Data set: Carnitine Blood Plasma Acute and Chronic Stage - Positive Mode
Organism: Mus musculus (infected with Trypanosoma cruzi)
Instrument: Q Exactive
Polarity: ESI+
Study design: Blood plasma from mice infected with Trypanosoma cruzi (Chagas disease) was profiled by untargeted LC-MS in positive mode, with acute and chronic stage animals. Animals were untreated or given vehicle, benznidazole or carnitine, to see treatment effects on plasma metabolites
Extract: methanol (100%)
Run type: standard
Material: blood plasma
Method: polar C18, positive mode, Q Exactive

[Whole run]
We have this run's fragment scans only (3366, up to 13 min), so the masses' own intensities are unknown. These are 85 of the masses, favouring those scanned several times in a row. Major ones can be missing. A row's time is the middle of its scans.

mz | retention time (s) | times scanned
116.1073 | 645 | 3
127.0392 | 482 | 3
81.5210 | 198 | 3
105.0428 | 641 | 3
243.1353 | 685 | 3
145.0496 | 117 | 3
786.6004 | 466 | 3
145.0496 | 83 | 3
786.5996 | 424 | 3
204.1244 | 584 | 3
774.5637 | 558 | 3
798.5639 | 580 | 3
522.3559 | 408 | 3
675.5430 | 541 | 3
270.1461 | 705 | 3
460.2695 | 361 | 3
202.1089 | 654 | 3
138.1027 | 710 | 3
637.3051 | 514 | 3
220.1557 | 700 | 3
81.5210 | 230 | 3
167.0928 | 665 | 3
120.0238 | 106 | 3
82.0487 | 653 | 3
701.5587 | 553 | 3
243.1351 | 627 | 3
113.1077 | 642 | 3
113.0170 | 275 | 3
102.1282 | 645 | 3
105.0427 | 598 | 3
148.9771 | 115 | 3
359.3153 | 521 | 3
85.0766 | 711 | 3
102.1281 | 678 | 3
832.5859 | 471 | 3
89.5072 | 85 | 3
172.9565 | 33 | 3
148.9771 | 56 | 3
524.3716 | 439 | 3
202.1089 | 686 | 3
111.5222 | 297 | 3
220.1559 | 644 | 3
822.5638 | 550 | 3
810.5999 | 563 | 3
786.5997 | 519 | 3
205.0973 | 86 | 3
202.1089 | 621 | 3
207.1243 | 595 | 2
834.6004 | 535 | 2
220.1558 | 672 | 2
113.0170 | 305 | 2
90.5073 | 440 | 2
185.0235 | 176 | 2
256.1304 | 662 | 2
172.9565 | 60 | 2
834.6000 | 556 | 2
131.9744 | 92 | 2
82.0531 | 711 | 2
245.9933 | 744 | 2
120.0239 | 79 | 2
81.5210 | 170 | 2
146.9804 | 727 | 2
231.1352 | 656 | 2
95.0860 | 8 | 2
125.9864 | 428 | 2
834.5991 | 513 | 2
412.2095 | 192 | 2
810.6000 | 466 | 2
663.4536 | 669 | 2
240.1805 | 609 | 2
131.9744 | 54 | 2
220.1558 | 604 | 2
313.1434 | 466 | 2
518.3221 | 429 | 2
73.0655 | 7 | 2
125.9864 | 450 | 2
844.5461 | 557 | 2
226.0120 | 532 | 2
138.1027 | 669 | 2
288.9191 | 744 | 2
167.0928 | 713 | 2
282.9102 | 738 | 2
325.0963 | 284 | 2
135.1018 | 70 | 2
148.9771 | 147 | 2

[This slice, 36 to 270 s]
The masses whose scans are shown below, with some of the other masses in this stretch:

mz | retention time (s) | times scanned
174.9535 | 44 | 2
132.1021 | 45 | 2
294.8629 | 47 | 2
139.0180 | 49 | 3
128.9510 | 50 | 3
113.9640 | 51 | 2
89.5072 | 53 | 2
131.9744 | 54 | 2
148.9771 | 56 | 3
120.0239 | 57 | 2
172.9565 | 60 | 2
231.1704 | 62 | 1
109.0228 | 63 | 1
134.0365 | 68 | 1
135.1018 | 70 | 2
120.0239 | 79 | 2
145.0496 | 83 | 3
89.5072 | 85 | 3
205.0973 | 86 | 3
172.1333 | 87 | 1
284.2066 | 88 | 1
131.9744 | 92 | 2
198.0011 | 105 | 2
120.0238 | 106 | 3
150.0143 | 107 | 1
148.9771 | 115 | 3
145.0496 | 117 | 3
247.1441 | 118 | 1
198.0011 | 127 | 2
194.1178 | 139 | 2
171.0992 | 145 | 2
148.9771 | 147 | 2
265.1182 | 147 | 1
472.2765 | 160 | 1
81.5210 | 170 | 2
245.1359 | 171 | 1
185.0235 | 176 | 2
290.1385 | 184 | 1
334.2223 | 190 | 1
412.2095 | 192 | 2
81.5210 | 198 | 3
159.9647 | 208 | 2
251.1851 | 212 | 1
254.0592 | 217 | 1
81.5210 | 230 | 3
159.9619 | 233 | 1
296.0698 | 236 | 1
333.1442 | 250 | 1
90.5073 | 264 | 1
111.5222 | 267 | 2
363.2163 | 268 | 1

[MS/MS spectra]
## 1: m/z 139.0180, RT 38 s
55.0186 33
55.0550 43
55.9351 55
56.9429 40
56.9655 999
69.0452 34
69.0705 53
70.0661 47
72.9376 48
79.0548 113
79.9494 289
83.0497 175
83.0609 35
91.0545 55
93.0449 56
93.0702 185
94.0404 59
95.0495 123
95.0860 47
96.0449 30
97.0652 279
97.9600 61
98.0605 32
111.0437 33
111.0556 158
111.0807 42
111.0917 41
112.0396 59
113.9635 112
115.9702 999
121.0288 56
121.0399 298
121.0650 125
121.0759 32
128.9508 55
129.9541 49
Likely inorganic or metal-containing ion. A better scan would help confirm this. Confidence 0.78.

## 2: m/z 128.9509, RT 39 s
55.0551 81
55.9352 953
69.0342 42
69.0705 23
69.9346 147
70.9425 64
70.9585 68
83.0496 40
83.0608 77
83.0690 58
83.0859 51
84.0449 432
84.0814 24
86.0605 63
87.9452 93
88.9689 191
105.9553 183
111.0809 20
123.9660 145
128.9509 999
Best ion formula, uncertain: C2H3Cl2O2+. Much of the strong signal is not assigned to this ion.

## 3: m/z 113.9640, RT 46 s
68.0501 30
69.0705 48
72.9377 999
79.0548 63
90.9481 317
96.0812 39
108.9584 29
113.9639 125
Reads as iron adduct ion (FeC2H4NO+). Confidence 0.97.

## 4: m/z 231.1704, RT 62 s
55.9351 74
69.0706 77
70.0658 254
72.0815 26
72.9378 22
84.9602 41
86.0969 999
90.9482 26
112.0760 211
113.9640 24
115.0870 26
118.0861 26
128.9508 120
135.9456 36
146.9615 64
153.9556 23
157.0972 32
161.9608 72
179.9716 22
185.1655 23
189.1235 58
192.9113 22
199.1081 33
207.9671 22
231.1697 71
Ion C11H23N2O3+, likely [M+H]+ of C11H22N2O3; structure open. Confidence 0.92. Likely class: Carboxylic acids and derivatives.
Assigned peaks:
231.1697: C11H23N2O3+ (precursor)
189.1235: C8H17N2O3+ (C3H6 lost)
112.0760: C6H10NO+ (C5H13NO2 lost)
86.0969: C5H12N+ (C6H11NO3 lost)
70.0658: C4H8N+ (C7H15NO3 lost)
69.0706: C5H9+ (C6H14N2O3 lost)

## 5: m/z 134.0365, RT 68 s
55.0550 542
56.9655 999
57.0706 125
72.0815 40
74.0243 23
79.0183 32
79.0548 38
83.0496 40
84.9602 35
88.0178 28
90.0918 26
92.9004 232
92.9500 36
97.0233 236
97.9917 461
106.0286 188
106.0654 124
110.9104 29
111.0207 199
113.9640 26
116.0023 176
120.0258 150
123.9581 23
Small ions: 57.0706 C4H9+, 55.0550 C4H7+.

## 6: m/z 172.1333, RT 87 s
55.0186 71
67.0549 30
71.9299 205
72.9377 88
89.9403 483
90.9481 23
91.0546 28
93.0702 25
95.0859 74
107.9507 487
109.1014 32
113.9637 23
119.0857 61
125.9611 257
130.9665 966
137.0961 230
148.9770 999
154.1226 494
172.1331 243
The ion is C9H18NO2+. Much of the strong signal is not assigned to this ion.

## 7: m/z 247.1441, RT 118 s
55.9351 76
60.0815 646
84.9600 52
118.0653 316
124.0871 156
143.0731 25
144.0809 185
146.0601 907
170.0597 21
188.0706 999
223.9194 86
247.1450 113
C14H18N2O2, seen as [M+H]+. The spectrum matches Hypaphorine, C[N+](C)(C)C(Cc1c[nH]c2ccccc12)C(=O)[O-] (MSI level 2). (Organic acids and derivatives > Carboxylic acids and derivatives).
Assigned peaks:
247.1450: C14H19N2O2+ (precursor)
188.0706: C11H10NO2+ (C3H9N lost)
170.0597: C11H8NO+
146.0601: C9H8NO+ (C5H11NO lost)
144.0809: C10H10N+ (C4H9NO2 lost)
118.0653: C8H8N+ (*c1c[nH]c2ccccc12)
60.0815: C3H10N+ protonated trimethylamine

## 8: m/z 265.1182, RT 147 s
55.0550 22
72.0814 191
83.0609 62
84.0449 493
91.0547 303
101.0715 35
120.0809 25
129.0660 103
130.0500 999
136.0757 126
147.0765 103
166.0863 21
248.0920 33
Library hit: Phenylacetylglutamine; C13H16N2O4; [M+H]+; C(CCC(N)=O)(NC(=O)Cc1ccccc1)C(=O)O.
Assigned peaks:
248.0920: C13H14NO4+ (NH3 lost)
147.0765: C5H11N2O3+ (*NC(CCC(N)=O)C(=O)O)
136.0757: C8H10NO+ (*NC(=O)Cc1ccccc1)
130.0500: C5H8NO3+ (*C(CCC(N)=O)C(=O)O)
129.0660: C5H9N2O2+ (C8H8O2 lost)
101.0715: C4H9N2O+ (C9H8O3 lost)
91.0547: C7H7+ benzyl/tropylium
84.0449: C4H6NO+ (C9H11NO3 lost)
83.0609: C4H7N2+ (C9H10O4 lost)

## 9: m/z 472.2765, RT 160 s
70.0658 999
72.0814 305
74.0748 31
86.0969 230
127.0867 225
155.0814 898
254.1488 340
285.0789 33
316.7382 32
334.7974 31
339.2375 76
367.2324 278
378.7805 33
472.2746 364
Ion C21H38N5O7+, likely [M+H]+ of C21H37N5O7; structure open. Confidence 0.96.
Assigned peaks:
472.2746: C21H38N5O7+ (precursor)
155.0814: C7H11N2O2+
127.0867: C6H11N2O+
86.0969: C5H12N+
72.0814: C4H10N+
70.0658: C4H8N+
Chance of each structure for C21H37N5O7 [M+H]+:
CCC(C)C(NC(=O)C(NC(=O)CNC(=O)C1CCCN1)C(C)C)C(=O)NC(CO)C(=O)O (in silico), p=0.10
CC(C)CC(NC(=O)C(NC(=O)CNC(=O)C1CCCN1)C(C)C)C(=O)NC(CO)C(=O)O (in silico), p=0.04
none of these, p=0.86

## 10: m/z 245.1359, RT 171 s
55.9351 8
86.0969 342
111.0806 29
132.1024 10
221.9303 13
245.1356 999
Small ions: 86.0969 C5H12N+.

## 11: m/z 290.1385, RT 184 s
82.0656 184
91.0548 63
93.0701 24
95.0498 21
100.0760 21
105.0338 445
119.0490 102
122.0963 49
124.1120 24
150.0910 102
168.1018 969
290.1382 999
Level 2: Benzoylecgonine | C16H19NO4 | [M+H]+ | C12CCC(CC(OC(=O)c3ccccc3)C1C(=O)O)N2C. Class: Benzenoids / Benzene and substituted derivatives.
Assigned peaks:
290.1382: C16H20NO4+ (precursor)
168.1018: C9H14NO2+ (*C1CC2CCC(C1C(=O)O)N2C)
150.0910: C9H12NO+ (C7H8O3 lost)
124.1120: C8H14N+ (C8H6O4 lost)
122.0963: C8H12N+ (C8H8O4 lost)
119.0490: C8H7O+ (C8H13NO3 lost)
105.0338: C7H5O+ benzoyl
100.0760: C5H10NO+ (C11H10O3 lost)
93.0701: C7H9+ (C9H11NO4 lost)
91.0548: C7H7+ (C9H13NO4 lost)
82.0656: C5H8N+

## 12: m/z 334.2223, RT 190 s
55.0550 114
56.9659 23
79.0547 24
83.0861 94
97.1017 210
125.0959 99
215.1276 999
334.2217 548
Best ion formula, uncertain: C16H32NO6+. This ion alone may not settle the call. Confidence 0.77.
Assigned peaks:
334.2217: C16H32NO6+ (precursor)
215.1276: C11H19O4+ (C5H13NO2 lost)
125.0959: C8H13O+
97.1017: C7H13+
83.0861: C6H11+
55.0550: C4H7+

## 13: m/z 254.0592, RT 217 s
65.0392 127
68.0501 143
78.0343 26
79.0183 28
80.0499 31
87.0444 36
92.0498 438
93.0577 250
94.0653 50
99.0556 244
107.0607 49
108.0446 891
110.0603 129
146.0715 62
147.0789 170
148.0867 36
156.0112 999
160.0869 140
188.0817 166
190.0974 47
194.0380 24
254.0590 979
Ion C10H12N3O3S+, likely [M+H]+ of C10H11N3O3S; structure open. Confidence 1.00. Likely class: Benzene and substituted derivatives.
Assigned peaks:
254.0590: C10H12N3O3S+ (precursor)
190.0974: C10H12N3O+ (O2S lost)
188.0817: C10H10N3O+ (H2O2S lost)
160.0869: C9H10N3+ (CH2O3S lost)
156.0112: C6H6NO2S+ (C4H6N2O lost)
147.0789: C8H9N3+•
146.0715: C8H8N3+ (C2H4O3S lost)
110.0603: C6H8NO+ (C4H4N2O2S lost)
108.0446: C6H6NO+ (C4H6N2O2S lost)
107.0607: C6H7N2+ (C4H5NO3S lost)
99.0556: C4H7N2O+ (C6H5NO2S lost)
94.0653: C6H8N+ (C4H4N2O3S lost)
93.0577: C6H7N+•
92.0498: C6H6N+ (C4H6N2O3S lost)
68.0501: C4H6N+ (C6H6N2O3S lost)
65.0392: C5H5+ (C5H7N3O3S lost)

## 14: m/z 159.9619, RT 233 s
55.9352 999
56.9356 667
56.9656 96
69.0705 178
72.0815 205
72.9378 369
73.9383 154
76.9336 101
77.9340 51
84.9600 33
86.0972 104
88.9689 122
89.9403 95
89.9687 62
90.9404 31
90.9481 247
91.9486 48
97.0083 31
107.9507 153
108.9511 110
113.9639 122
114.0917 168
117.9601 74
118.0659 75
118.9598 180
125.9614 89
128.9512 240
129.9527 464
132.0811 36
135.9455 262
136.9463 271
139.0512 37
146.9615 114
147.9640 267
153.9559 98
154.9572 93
Likely inorganic or metal-containing ion. Confidence 0.80.

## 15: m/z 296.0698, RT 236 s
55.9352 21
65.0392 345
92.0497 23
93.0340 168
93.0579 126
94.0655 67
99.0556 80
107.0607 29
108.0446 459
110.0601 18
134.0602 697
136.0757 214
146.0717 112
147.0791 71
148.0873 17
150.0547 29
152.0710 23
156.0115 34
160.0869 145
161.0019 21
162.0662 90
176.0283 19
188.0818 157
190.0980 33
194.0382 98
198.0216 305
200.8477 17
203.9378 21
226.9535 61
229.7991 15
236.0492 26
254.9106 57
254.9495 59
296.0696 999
Putatively Acetyl-sulfamethoxazole (C12H13N3O4S, [M+H]+): CC(=O)Nc1ccc(S(=O)(=O)Nc2cc(C)on2)cc1. (Benzenoids > Benzene and substituted derivatives).
Assigned peaks:
296.0696: C12H14N3O4S+ (precursor)
236.0492: C10H10N3O2S+ (C2H4O2 lost)
198.0216: C8H8NO3S+ (*S(=O)(=O)c1ccc(NC(C)=O)cc1)
194.0382: C8H8N3OS+ (C4H6O3 lost)
190.0980: C10H12N3O+ (C2H2O3S lost)
188.0818: C10H10N3O+ (C2H4O3S lost)
176.0283: C8H6N3S+ (C4H8O4 lost)
162.0662: C8H8N3O+ (C4H6O3S lost)
161.0019: C4H5N2O3S+ (*S(=O)(=O)Nc1cc(C)on1)
160.0869: C9H10N3+ (C3H4O4S lost)
156.0115: C6H6NO2S+ (C6H8N2O2 lost)
152.0710: C8H10NO2+ (C4H4N2O2S lost)
150.0547: C8H8NO2+ (C4H6N2O2S lost)
148.0873: C8H10N3+ (C4H4O4S lost)
147.0791: C8H9N3+•
146.0717: C8H8N3+ (C4H6O4S lost)
136.0757: C8H10NO+ (*c1ccc(NC(C)=O)cc1)
134.0602: C8H8NO+ (*c1ccc(NC(C)=O)cc1)
110.0601: C6H8NO+ (C6H6N2O3S lost)
108.0446: C6H6NO+ (C6H8N2O3S lost)
107.0607: C6H7N2+ (C6H7NO4S lost)
99.0556: C4H7N2O+ (*Nc1cc(C)on1)
94.0655: C6H8N+
93.0579: C6H7N+•
93.0340: C6H5O+
92.0497: C6H6N+
65.0392: C5H5+

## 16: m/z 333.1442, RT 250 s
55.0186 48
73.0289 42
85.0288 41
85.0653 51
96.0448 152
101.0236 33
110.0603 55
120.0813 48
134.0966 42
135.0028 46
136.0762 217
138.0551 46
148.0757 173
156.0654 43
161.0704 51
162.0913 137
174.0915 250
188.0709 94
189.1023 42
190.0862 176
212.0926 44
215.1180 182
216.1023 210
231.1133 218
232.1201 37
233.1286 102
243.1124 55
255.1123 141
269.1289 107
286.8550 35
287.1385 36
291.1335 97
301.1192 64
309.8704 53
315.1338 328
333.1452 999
Best ion formula, uncertain: C17H21N2O5+. Confidence 0.88.
Assigned peaks:
333.1452: C17H21N2O5+ (precursor)
315.1338: C17H19N2O4+ (H2O lost)
301.1192: C16H17N2O4+ (CH4O lost)
291.1335: C15H19N2O4+ (C2H2O lost)
269.1289: C16H17N2O2+ (CH2O2 + H2O lost)
233.1286: C13H17N2O2+ (C4H4O3 lost)
231.1133: C13H15N2O2+ (C4H6O3 lost)
216.1023: C13H14NO2+ (C4H7NO3 lost)
215.1180: C13H15N2O+ (C4H6O4 lost)
212.0926: C10H14NO4+ (C7H7NO lost)
190.0862: C11H12NO2+ (C6H9NO3 lost)
189.1023: C11H13N2O+ (C6H8O4 lost)
188.0709: C11H10NO2+ (C6H11NO3 lost)
174.0915: C11H12NO+ (C6H9NO4 lost)
162.0913: C10H12NO+ (C7H9NO4 lost)
156.0654: C7H10NO3+ (C10H11NO2 lost)
148.0757: C9H10NO+ (C8H11NO4 lost)
138.0551: C7H8NO2+ (C10H13NO3 lost)
136.0762: C8H10NO+ (C9H11NO4 lost)
134.0966: C9H12N+ (C8H9NO5 lost)
120.0813: C8H10N+
110.0603: C6H8NO+
101.0236: C4H5O3+
96.0448: C5H6NO+
85.0653: C5H9O+
85.0288: C4H5O2+
73.0289: C3H5O2+
55.0186: C3H3O+

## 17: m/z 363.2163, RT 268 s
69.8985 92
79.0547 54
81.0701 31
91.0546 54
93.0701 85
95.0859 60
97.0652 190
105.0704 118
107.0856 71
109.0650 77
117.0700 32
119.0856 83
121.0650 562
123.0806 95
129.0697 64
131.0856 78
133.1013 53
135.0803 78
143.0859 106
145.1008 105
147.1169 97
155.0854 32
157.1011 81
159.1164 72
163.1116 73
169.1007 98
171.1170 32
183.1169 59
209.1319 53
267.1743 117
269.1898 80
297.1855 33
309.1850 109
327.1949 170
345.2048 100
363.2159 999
[M+H]+ of Hydrocortisone (C21H30O5); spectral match. C(O)C(=O)C1(O)CCC2C3CCC4=CC(=O)CCC4(C)C3C(O)CC21C.
Assigned peaks:
363.2159: C21H31O5+ (precursor)
309.1850: C21H25O2+ (3 H2O lost)
297.1855: C20H25O2+
269.1898: C19H25O+ (C2H6O4 lost)
267.1743: C19H23O+
183.1169: C14H15+ (C7H16O5 lost)
171.1170: C13H15+ (C8H16O5 lost)
169.1007: C13H13+ (C8H18O5 lost)
163.1116: C11H15O+
159.1164: C12H15+
157.1011: C12H13+
155.0854: C12H11+
147.1169: C11H15+
145.1008: C11H13+
143.0859: C11H11+
135.0803: C9H11O+
133.1013: C10H13+
131.0856: C10H11+
129.0697: C10H9+
123.0806: C8H11O+
121.0650: C8H9O+
119.0856: C9H11+
109.0650: C7H9O+
107.0856: C8H11+
105.0704: C8H9+
97.0652: C6H9O+
95.0859: C7H11+
93.0701: C7H9+
91.0546: C7H7+
81.0701: C6H9+

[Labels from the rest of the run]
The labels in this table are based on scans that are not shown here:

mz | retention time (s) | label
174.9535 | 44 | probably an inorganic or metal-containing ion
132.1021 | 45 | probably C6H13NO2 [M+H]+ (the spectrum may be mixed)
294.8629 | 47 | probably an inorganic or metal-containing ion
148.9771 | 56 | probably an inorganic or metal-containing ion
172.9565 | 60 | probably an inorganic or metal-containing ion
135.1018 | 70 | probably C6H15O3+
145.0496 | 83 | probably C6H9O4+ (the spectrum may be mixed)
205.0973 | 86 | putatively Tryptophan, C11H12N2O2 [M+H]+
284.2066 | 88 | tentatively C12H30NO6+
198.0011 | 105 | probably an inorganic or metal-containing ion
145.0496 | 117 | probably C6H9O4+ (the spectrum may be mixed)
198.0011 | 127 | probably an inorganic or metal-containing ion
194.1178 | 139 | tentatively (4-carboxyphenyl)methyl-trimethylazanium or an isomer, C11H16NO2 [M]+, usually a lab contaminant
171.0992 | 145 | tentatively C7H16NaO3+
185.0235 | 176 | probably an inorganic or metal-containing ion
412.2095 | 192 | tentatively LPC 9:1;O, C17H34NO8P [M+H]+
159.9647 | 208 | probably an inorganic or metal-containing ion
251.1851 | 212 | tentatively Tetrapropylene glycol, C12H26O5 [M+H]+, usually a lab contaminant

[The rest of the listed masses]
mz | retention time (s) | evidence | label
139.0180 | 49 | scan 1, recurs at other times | probably an inorganic or metal-containing ion (perhaps background, or a peak's tail)
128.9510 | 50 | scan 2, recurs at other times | tentatively C2H3Cl2O2+ (the spectrum may be mixed) (perhaps background, or a peak's tail)
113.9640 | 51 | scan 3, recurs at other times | probably an iron adduct ion (perhaps background, or a peak's tail)
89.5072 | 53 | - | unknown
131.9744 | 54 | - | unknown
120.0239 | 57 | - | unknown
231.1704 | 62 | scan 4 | probably C11H22N2O3 [M+H]+
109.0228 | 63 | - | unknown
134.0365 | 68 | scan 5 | unknown
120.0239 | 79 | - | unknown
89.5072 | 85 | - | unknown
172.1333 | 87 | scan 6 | probably C9H18NO2+ (the spectrum may be mixed)
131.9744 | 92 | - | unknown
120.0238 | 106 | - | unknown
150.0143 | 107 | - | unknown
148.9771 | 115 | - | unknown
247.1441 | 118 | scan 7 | putatively Hypaphorine, C14H18N2O2 [M+H]+
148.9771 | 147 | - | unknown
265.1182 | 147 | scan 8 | putatively Phenylacetylglutamine, C13H16N2O4 [M+H]+
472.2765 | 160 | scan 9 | probably C21H37N5O7 [M+H]+
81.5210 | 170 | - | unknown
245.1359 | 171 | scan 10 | unknown
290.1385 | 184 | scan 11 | putatively Benzoylecgonine, C16H19NO4 [M+H]+
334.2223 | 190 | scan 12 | tentatively C16H32NO6+
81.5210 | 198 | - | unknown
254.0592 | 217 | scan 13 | probably C10H11N3O3S [M+H]+
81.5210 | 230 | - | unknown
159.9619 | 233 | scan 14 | probably an inorganic or metal-containing ion
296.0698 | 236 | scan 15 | putatively Acetyl-sulfamethoxazole, C12H13N3O4S [M+H]+
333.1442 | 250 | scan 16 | tentatively C17H21N2O5+
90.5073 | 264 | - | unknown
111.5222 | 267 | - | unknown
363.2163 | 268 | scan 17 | putatively Hydrocortisone, C21H30O5 [M+H]+